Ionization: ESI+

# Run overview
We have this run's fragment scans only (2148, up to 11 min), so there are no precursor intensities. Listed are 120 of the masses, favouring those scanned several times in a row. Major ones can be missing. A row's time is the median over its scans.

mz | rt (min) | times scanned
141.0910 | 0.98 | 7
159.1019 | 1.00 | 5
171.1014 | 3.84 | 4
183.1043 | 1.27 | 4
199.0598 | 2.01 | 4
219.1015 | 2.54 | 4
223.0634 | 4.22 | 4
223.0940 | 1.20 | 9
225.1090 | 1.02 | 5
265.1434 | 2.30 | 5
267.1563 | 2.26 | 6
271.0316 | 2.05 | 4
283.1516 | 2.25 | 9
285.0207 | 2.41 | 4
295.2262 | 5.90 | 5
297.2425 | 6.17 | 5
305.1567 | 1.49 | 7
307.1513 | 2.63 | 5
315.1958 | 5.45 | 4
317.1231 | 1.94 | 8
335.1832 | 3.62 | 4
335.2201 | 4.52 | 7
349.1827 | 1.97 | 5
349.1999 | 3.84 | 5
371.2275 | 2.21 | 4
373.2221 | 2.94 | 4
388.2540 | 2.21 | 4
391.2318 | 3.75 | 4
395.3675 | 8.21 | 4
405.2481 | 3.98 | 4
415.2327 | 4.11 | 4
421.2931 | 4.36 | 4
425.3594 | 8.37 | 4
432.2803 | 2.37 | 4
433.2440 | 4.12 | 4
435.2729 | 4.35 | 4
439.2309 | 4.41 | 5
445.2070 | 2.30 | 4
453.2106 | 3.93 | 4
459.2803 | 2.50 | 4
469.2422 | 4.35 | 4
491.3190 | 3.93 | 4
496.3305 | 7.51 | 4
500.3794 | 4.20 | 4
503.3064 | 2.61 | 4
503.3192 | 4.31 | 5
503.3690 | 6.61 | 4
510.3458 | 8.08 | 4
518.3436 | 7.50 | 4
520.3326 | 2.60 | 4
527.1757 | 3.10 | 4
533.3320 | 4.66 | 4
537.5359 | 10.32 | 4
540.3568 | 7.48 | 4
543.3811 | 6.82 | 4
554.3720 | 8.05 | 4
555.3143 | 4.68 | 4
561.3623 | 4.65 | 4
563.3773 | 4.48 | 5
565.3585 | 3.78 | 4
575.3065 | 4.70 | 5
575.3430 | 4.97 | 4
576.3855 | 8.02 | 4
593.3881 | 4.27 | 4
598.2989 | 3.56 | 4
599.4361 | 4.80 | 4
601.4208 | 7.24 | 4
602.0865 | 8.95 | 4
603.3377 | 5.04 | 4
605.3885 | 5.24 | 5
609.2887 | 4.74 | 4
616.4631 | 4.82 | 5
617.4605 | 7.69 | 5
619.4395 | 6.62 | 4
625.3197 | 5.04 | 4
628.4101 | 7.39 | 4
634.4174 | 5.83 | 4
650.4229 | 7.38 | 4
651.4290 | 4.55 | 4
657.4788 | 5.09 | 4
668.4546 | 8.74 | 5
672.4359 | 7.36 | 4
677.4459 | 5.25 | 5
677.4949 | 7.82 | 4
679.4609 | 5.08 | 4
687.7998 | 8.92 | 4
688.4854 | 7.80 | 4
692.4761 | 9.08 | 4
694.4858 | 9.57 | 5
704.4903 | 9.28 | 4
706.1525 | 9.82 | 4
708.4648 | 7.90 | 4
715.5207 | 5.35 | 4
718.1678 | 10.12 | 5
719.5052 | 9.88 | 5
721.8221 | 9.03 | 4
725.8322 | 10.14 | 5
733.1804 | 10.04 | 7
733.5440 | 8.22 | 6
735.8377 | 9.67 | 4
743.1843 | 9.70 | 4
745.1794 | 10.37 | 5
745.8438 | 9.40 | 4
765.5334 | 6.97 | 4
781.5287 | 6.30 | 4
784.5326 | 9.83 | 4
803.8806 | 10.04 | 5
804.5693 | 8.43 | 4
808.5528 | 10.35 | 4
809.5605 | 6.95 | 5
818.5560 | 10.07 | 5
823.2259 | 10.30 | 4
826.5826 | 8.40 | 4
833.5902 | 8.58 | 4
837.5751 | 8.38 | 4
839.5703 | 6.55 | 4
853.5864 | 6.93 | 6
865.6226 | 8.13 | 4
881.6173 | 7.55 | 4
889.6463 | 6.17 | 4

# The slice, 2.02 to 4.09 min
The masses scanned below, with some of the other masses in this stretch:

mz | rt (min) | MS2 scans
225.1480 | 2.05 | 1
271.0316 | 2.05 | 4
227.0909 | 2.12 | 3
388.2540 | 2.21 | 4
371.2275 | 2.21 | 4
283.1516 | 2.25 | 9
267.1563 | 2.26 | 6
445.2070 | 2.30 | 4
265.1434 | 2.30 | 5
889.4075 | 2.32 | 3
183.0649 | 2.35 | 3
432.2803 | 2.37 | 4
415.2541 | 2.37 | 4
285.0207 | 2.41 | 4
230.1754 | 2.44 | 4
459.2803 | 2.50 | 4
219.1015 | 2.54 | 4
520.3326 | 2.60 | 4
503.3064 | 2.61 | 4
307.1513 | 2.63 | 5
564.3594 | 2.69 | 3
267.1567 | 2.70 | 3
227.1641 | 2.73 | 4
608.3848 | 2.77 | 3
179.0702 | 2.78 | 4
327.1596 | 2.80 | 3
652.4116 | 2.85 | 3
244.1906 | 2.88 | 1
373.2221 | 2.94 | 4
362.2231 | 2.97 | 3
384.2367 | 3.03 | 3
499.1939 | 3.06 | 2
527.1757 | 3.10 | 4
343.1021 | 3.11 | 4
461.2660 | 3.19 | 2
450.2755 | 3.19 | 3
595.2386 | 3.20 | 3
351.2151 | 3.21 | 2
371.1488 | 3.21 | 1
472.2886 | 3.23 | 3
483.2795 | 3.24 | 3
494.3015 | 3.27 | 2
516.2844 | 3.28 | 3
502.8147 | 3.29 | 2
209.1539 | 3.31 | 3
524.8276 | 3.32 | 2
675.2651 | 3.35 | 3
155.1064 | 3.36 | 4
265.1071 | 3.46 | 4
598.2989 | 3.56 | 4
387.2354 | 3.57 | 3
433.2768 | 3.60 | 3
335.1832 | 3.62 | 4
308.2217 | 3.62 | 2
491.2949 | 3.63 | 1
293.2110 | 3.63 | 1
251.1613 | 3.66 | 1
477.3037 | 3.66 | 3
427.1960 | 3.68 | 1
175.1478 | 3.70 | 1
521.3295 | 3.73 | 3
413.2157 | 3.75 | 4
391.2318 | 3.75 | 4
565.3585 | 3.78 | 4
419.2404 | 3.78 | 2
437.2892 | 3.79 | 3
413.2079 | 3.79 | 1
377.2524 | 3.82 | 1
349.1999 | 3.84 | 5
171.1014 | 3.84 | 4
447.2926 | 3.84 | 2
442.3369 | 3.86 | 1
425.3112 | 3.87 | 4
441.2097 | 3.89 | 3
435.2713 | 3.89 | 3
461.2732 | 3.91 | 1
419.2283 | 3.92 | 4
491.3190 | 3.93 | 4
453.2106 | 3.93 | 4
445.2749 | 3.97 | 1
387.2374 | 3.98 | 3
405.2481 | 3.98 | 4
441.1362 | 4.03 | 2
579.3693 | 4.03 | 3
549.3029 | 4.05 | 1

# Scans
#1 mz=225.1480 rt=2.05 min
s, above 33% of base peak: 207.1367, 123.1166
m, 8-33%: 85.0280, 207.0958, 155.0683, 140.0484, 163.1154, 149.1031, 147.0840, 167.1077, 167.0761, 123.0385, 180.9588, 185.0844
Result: The ion is C13H21O3+. Confidence 0.98.
Annotated peaks:
  207.1367 = C13H19O2+ (H2O lost)
  123.1166 = C9H15+
  85.0280 = C4H5O2+

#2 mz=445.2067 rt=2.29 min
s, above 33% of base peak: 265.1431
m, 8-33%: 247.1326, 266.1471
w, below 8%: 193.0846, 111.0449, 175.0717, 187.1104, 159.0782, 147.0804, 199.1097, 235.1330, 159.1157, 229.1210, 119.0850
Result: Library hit: CC(C=CC1(O)C2(C)COC1(C)CC(OC1OC(CO)C(O)C(O)C1O)C2)=CC(=O)O; C21H32O10; [M+H]+. No standard was run, so an isomer is possible. Compound class: Lipids and lipid-like molecules > Prenol lipids.
Annotated peaks:
  265.1431 = C15H21O4+
  247.1326 = C15H19O3+
  229.1210 = C15H17O2+
  193.0846 = C11H13O3+
  159.1157 = C12H15+
  147.0804 = C10H11O+
  119.0850 = C9H11+

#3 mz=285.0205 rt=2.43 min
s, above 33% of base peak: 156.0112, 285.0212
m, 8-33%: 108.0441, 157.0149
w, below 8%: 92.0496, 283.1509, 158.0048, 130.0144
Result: [M+H]+ of C10H9ClN4O2S: Sulfachloropyridazine, Nc1ccc(S(=O)(=O)Nc2ccc(Cl)nn2)cc1. Confidence 0.91. Class: Benzene and substituted derivatives.
Chance of each structure for C10H9ClN4O2S [M+H]+:
  91% Sulfachloropyridazine, Nc1ccc(S(=O)(=O)Nc2ccc(Cl)nn2)cc1
  4% Sulfaclozine, Nc1ccc(S(=O)(=O)Nc2cncc(Cl)n2)cc1
  5% something else
Annotated peaks:
  285.0212 = C10H10ClN4O2S+ precursor
  156.0112 = C6H6NO2S+ from *S(=O)(=O)c1ccc(N)cc1
  108.0441 = C6H6NO+
  92.0496 = C6H6N+ from *c1ccc(N)cc1

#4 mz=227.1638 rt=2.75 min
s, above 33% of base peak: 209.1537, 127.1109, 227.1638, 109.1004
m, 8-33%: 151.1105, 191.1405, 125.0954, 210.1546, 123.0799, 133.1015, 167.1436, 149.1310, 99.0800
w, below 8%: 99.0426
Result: Ion C13H23O3+, likely [M+H]+ of C13H22O3; structure open. Confidence 0.96.
Annotated peaks:
  227.1638 = C13H23O3+ precursor
  209.1537 = C13H21O2+ (H2O lost)
  167.1436 = C11H19O+ (C2H4O2 lost)
  151.1105 = C10H15O+ (C3H8O2 lost)
  133.1015 = C10H13+
  127.1109 = C8H15O+
  125.0954 = C8H13O+
  123.0799 = C8H11O+
  109.1004 = C8H13+
  99.0800 = C6H11O+

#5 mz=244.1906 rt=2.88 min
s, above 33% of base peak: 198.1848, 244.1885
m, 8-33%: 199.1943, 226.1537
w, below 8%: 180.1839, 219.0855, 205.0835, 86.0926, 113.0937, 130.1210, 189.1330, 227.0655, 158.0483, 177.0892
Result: The ion is C13H26NO3+. Confidence 0.95. Class: Carboxylic acids and derivatives.
Annotated peaks:
  244.1885 = C13H26NO3+ precursor
  198.1848 = C12H24NO+ (CH2O2 lost)

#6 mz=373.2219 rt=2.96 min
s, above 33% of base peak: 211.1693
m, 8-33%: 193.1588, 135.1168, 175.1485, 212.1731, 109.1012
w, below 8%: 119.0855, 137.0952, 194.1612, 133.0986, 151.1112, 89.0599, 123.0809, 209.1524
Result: The ion is C19H33O7+. Confidence 1.00. Class: Fatty Acyls.
Annotated peaks:
  211.1693 = C13H23O2+
  193.1588 = C13H21O+
  175.1485 = C13H19+
  137.0952 = C9H13O+
  135.1168 = C10H15+
  119.0855 = C9H11+
  109.1012 = C8H13+

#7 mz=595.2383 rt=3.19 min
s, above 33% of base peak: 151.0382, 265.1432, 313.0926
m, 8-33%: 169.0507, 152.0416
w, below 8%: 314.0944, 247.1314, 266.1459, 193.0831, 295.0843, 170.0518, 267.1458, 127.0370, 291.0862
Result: The ion is C29H39O13+. Confidence 0.98.
Annotated peaks:
  313.0926 = C14H17O8+
  265.1432 = C15H21O4+
  247.1314 = C15H19O3+
  151.0382 = C8H7O3+

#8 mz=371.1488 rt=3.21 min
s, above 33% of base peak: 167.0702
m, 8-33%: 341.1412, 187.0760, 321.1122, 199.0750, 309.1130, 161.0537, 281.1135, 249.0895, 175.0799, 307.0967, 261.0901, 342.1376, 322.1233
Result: The ion is C21H23O6+. Confidence 0.91.
Annotated peaks:
  321.1122 = C20H17O4+
  309.1130 = C19H17O4+ (C2H6O2 lost)
  307.0967 = C19H15O4+
  261.0901 = C18H13O2+
  249.0895 = C17H13O2+
  199.0750 = C13H11O2+
  167.0702 = C9H11O3+

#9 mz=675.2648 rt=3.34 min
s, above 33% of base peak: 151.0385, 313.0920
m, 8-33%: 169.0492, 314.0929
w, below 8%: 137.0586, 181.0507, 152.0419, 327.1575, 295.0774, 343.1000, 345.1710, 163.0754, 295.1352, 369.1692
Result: The ion is C34H43O14+. Confidence 0.99. Class: Lignan glycosides.
Annotated peaks:
  327.1575 = C20H23O4+
  313.0920 = C14H17O8+
  169.0492 = C8H9O4+
  163.0754 = C10H11O2+
  151.0385 = C8H7O3+
  137.0586 = C8H9O2+

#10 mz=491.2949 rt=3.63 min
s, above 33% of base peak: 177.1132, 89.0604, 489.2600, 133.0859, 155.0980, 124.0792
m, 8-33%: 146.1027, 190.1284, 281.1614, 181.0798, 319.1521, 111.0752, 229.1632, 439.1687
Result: Low-mass fragments fit 133.0859 C6H13O3+. Commonly read as 133.0859 (polyethylene glycol unit), though other structures fit. Formula: undetermined. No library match.

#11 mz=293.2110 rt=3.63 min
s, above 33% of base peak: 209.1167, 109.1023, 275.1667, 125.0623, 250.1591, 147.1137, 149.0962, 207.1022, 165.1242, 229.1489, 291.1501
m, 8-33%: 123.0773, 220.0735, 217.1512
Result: Ion formula probably C18H29O3+.

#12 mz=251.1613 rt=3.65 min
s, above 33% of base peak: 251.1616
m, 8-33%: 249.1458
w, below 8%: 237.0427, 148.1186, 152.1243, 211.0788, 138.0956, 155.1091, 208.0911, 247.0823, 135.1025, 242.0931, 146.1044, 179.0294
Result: Ion formula probably C13H24NaO3+.

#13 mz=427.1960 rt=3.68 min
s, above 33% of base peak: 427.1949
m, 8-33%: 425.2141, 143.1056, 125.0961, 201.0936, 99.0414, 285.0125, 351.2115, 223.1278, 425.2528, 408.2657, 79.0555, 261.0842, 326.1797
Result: Low-mass fragments fit 125.0961 C8H13O+. Formula: undetermined. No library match.

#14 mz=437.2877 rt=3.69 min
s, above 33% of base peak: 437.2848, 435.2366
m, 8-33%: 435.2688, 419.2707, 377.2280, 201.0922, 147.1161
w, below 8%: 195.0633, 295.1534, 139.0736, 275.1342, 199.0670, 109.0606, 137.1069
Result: Low-mass fragments fit 147.1161 C11H15+, 137.1069 C8H13N2+. Formula: undetermined. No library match.

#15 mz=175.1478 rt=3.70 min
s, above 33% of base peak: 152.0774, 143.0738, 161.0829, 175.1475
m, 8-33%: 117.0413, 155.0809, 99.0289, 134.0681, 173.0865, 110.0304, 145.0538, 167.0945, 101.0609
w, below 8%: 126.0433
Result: The ion is C13H19+. This scan alone may not settle the call. Some main peaks are unassigned, so the spectrum may be mixed.

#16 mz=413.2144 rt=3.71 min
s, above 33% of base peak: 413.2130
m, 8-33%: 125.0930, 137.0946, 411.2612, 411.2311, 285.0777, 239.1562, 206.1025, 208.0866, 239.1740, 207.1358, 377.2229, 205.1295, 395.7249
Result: Ion formula probably C19H34NaO8+. This ion alone may not settle the call.

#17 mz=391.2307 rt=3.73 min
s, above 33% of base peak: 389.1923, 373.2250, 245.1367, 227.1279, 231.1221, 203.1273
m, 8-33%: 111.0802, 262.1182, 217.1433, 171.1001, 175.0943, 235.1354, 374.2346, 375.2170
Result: Ion formula probably C20H33F2O5+. This scan alone may not settle the call.

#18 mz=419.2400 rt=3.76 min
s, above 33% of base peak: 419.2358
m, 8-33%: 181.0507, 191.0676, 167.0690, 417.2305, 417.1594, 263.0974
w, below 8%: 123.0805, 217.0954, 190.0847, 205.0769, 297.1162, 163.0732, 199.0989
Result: Low-mass fragments fit 123.0805 C8H11O+. Formula: undetermined. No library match.

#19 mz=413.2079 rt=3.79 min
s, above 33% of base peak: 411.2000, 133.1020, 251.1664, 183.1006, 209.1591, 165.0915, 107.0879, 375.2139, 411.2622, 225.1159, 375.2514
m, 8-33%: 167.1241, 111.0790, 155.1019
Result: Low-mass fragments fit 165.0915 C10H13O2+. Formula: undetermined. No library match.

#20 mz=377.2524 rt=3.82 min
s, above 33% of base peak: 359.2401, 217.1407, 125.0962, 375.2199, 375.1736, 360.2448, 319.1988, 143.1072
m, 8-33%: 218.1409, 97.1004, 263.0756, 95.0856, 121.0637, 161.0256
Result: Ion formula probably C19H37O7+. This scan alone may not settle the call.

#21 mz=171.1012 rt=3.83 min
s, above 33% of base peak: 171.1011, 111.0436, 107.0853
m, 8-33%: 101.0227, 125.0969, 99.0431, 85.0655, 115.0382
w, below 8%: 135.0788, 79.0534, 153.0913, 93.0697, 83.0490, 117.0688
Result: Ion C9H15O3+, likely [M+H]+ of C9H14O3; structure open. Confidence 0.94.
Annotated peaks:
  171.1011 = C9H15O3+ precursor
  153.0913 = C9H13O2+ (H2O lost)
  117.0688 = C9H9+ (3 H2O lost)
  115.0382 = C5H7O3+ (C4H8 lost)
  111.0436 = C6H7O2+ (C3H8O lost)
  107.0853 = C8H11+ (CH2O2 + H2O lost)
  101.0227 = C4H5O3+ (C5H10 lost)
  99.0431 = C5H7O2+ (C4H8O lost)
  93.0697 = C7H9+ (C2H6O3 lost)
  85.0655 = C5H9O+ (C4H6O2 lost)
  83.0490 = C5H7O+ (C4H8O2 lost)
  79.0534 = C6H7+ (C3H8O3 lost)

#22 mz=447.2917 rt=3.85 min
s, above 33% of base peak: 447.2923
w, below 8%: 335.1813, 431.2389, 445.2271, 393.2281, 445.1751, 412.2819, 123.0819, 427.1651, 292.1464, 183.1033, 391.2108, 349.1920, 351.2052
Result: Ion formula probably C21H44NaO8+. This ion alone may not settle the call.

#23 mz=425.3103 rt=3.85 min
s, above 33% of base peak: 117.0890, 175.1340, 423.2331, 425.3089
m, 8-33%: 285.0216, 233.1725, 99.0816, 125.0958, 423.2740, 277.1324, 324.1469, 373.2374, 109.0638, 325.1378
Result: Ion formula probably C21H45O8+. Some main peaks are unassigned, so the spectrum may be mixed.

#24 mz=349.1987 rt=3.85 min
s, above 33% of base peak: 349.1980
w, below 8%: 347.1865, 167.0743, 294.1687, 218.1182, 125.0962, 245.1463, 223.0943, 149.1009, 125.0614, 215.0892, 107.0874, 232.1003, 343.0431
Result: Ion formula probably C18H30NaO5+. This scan alone may not settle the call.

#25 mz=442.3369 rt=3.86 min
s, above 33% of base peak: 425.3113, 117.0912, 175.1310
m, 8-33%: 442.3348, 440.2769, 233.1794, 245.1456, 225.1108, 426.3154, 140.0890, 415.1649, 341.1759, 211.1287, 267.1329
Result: [M+NH4]+ of C21H44O8; best candidate, uncertain: PPG (7), CC(O)COC(C)COC(C)COC(C)COC(C)COC(C)COC(C)CO.

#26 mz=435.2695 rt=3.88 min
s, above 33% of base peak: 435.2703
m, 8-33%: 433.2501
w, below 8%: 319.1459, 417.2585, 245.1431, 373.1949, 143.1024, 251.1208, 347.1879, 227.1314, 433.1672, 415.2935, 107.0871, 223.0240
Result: Ion formula probably C23H40NaO6+. This scan alone may not settle the call.

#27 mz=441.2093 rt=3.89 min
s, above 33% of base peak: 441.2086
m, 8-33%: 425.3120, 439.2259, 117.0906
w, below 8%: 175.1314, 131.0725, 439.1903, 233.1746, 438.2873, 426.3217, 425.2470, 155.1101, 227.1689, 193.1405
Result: Ion formula probably C20H34NaO9+. This ion alone may not settle the call.

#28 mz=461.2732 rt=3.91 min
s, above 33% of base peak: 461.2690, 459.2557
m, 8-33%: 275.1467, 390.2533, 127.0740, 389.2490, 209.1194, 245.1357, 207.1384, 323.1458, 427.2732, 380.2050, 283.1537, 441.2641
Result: Ion formula probably C21H42NaO9+. The call may need more than this one scan.

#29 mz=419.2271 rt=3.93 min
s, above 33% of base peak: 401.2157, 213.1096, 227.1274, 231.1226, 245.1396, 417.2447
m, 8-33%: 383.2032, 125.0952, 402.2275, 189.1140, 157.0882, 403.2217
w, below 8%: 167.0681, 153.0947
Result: Ion formula probably C21H31N4O5+. This scan alone may not settle the call. Confidence 0.80.
Annotated peaks:
  245.1396 = C13H17N4O+
  227.1274 = C12H19O4+
  213.1096 = C9H15N3O3+•
  189.1140 = C10H13N4+
  125.0952 = C8H13O+

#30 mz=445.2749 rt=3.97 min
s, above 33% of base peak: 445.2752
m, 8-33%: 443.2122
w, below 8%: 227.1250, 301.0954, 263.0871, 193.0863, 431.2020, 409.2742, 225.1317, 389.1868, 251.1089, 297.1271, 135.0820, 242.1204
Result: Formula: undetermined. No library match.

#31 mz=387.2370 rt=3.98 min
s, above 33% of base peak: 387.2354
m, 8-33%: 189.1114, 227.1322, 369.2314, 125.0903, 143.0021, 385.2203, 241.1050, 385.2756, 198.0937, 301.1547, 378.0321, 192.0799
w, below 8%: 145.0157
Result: Ion formula probably C20H35O7+. This scan alone may not settle the call.

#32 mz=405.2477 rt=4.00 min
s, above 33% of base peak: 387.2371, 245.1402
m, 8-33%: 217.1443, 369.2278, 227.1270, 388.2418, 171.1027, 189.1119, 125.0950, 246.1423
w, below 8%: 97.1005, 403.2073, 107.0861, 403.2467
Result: Ion formula probably C20H37O8+. This scan alone may not settle the call. Confidence 0.79.
Annotated peaks:
  387.2371 = C20H35O7+ (H2O lost)
  369.2278 = C20H33O6+ (2 H2O lost)
  227.1270 = C12H19O4+
  189.1119 = C9H17O4+
  125.0950 = C8H13O+
  97.1005 = C7H13+

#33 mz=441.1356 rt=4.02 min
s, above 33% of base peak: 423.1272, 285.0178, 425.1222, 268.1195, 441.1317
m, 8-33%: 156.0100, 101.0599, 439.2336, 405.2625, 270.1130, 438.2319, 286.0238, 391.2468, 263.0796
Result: Low-mass fragments fit 101.0599 C5H9O2+. Formula: undetermined. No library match.

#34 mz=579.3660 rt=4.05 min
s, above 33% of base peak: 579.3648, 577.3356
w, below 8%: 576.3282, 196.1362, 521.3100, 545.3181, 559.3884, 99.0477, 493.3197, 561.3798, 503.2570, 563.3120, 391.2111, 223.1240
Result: Formula: undetermined. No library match.

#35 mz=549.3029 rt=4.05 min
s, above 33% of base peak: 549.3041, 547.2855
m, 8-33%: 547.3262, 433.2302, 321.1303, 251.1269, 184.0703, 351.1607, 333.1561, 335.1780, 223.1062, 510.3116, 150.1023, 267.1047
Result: Low-mass fragments fit 150.1023 C8H12N3+. Formula: undetermined. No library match.

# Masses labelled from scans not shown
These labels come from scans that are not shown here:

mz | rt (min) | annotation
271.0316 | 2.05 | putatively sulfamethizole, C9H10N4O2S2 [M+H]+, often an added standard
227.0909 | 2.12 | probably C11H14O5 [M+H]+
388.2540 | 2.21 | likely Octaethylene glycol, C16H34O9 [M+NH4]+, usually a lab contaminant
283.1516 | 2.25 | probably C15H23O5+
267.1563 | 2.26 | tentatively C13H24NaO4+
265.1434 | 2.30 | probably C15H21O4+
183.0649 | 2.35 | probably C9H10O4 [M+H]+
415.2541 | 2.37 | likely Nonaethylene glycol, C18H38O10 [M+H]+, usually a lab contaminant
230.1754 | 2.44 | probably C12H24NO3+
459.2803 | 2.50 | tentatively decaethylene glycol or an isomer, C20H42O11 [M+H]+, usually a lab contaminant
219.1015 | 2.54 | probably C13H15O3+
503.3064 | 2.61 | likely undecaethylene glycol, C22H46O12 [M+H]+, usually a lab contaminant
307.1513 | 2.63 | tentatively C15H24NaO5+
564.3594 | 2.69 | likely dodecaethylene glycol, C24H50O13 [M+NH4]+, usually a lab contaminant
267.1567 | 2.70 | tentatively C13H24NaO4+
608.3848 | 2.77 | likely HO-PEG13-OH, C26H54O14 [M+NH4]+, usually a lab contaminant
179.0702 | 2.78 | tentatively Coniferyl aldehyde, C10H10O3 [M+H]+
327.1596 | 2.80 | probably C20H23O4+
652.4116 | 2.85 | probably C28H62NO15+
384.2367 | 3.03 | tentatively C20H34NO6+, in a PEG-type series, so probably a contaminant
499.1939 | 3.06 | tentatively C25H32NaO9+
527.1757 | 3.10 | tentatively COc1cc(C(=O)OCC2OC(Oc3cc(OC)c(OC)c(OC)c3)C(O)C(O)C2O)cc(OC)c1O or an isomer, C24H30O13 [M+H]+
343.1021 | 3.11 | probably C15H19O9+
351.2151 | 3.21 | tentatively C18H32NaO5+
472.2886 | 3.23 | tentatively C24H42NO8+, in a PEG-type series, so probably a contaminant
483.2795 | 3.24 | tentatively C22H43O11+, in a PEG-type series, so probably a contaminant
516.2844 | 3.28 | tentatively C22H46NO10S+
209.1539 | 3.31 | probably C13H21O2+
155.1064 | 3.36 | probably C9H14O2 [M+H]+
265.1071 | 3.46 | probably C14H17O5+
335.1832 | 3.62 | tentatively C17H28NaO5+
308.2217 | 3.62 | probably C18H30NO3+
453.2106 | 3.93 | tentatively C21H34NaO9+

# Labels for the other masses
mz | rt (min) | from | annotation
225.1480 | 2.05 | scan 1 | C13H21O3+
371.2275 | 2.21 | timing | probably [M+H]+ of the molecule that gives 388.2540 (likely Octaethylene glycol), usually a lab contaminant
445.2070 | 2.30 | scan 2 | putatively CC(C=CC1(O)C2(C)COC1(C)CC(OC1OC(CO)C(O)C(O)C1O)C2)=CC(=O)O or an isomer, C21H32O10 [M+H]+
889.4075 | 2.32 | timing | probably [2M+H]+ of the molecule that gives 445.2070 (C21H32O10)
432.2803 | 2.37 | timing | probably [M+NH4]+ of the molecule that gives 415.2541 (likely Nonaethylene glycol), usually a lab contaminant
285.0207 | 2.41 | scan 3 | Sulfachloropyridazine, C10H9ClN4O2S [M+H]+, often an added standard
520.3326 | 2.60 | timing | probably [M+NH4]+ of the molecule that gives 503.3064 (likely undecaethylene glycol), usually a lab contaminant
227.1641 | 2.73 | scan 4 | probably C13H22O3 [M+H]+
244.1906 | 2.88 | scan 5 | C13H26NO3+
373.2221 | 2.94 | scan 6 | C19H33O7+
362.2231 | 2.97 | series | probably an ethoxylated polymer, in a series with steps of C2H4O
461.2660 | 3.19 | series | probably an ethoxylated polymer, in a series with steps of C2H4O
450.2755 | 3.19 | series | probably an ethoxylated polymer, in a series with steps of C2H4O
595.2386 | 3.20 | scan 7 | C29H39O13+
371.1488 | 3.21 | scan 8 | C21H23O6+
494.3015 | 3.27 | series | probably an ethoxylated polymer, in a series with steps of C2H4O
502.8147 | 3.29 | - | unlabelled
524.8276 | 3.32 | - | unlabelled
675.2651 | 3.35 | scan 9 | C34H43O14+
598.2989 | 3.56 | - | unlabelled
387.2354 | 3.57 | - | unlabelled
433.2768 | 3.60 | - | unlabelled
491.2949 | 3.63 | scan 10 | unlabelled
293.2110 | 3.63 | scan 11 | tentatively C18H29O3+
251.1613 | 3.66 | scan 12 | tentatively C13H24NaO3+
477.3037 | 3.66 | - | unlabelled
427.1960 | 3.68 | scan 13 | unlabelled
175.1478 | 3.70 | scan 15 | probably C13H19+ (the spectrum may be mixed)
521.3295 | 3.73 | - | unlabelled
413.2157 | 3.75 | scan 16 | tentatively C19H34NaO8+
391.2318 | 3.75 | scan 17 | tentatively C20H33F2O5+
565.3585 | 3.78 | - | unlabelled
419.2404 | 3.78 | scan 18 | unlabelled
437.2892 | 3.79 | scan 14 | unlabelled
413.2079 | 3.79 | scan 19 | unlabelled
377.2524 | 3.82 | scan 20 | tentatively C19H37O7+
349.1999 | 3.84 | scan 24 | tentatively C18H30NaO5+
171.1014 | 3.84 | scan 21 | probably C9H14O3 [M+H]+
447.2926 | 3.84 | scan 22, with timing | probably [M+Na]+ of the molecule that gives 442.3369 (tentatively PPG (7)), usually a lab contaminant
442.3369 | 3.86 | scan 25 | tentatively PPG (7), C21H44O8 [M+NH4]+, usually a lab contaminant
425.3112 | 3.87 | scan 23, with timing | probably [M+H]+ of the molecule that gives 442.3369 (tentatively PPG (7)), usually a lab contaminant
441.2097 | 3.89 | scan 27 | tentatively C20H34NaO9+
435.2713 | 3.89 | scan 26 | tentatively C23H40NaO6+
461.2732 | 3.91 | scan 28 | tentatively C21H42NaO9+
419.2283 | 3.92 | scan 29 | tentatively C21H31N4O5+
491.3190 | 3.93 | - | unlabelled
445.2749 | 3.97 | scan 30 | unlabelled
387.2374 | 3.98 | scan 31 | tentatively C20H35O7+
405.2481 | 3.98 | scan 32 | tentatively C20H37O8+
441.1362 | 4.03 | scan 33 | unlabelled
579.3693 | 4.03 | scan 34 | unlabelled
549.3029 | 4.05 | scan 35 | unlabelled

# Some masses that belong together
- At 2.21 min, 2 masses probably come from one molecule, likely Octaethylene glycol (C16H34O9), usually a lab contaminant: 388.2540 [M+NH4]+ and 371.2275 [M+H]+.
- At 2.30 min, 2 masses probably come from one molecule, putatively CC(C=CC1(O)C2(C)COC1(C)CC(OC1OC(CO)C(O)C(O)C1O)C2)=CC(=O)O or an isomer (C21H32O10): 445.2070 [M+H]+ and 889.4075 [2M+H]+.
- At 2.37 min, 2 masses probably come from one molecule, likely Nonaethylene glycol (C18H38O10), usually a lab contaminant: 415.2541 [M+H]+ and 432.2803 [M+NH4]+.
- At 2.61 min, 2 masses probably come from one molecule, likely undecaethylene glycol (C22H46O12), usually a lab contaminant: 503.3064 [M+H]+ and 520.3326 [M+NH4]+.
- At 3.86 min, 3 masses probably come from one molecule, tentatively PPG (7) (C21H44O8), usually a lab contaminant: 442.3369 [M+NH4]+, 425.3112 [M+H]+ and 447.2926 [M+Na]+.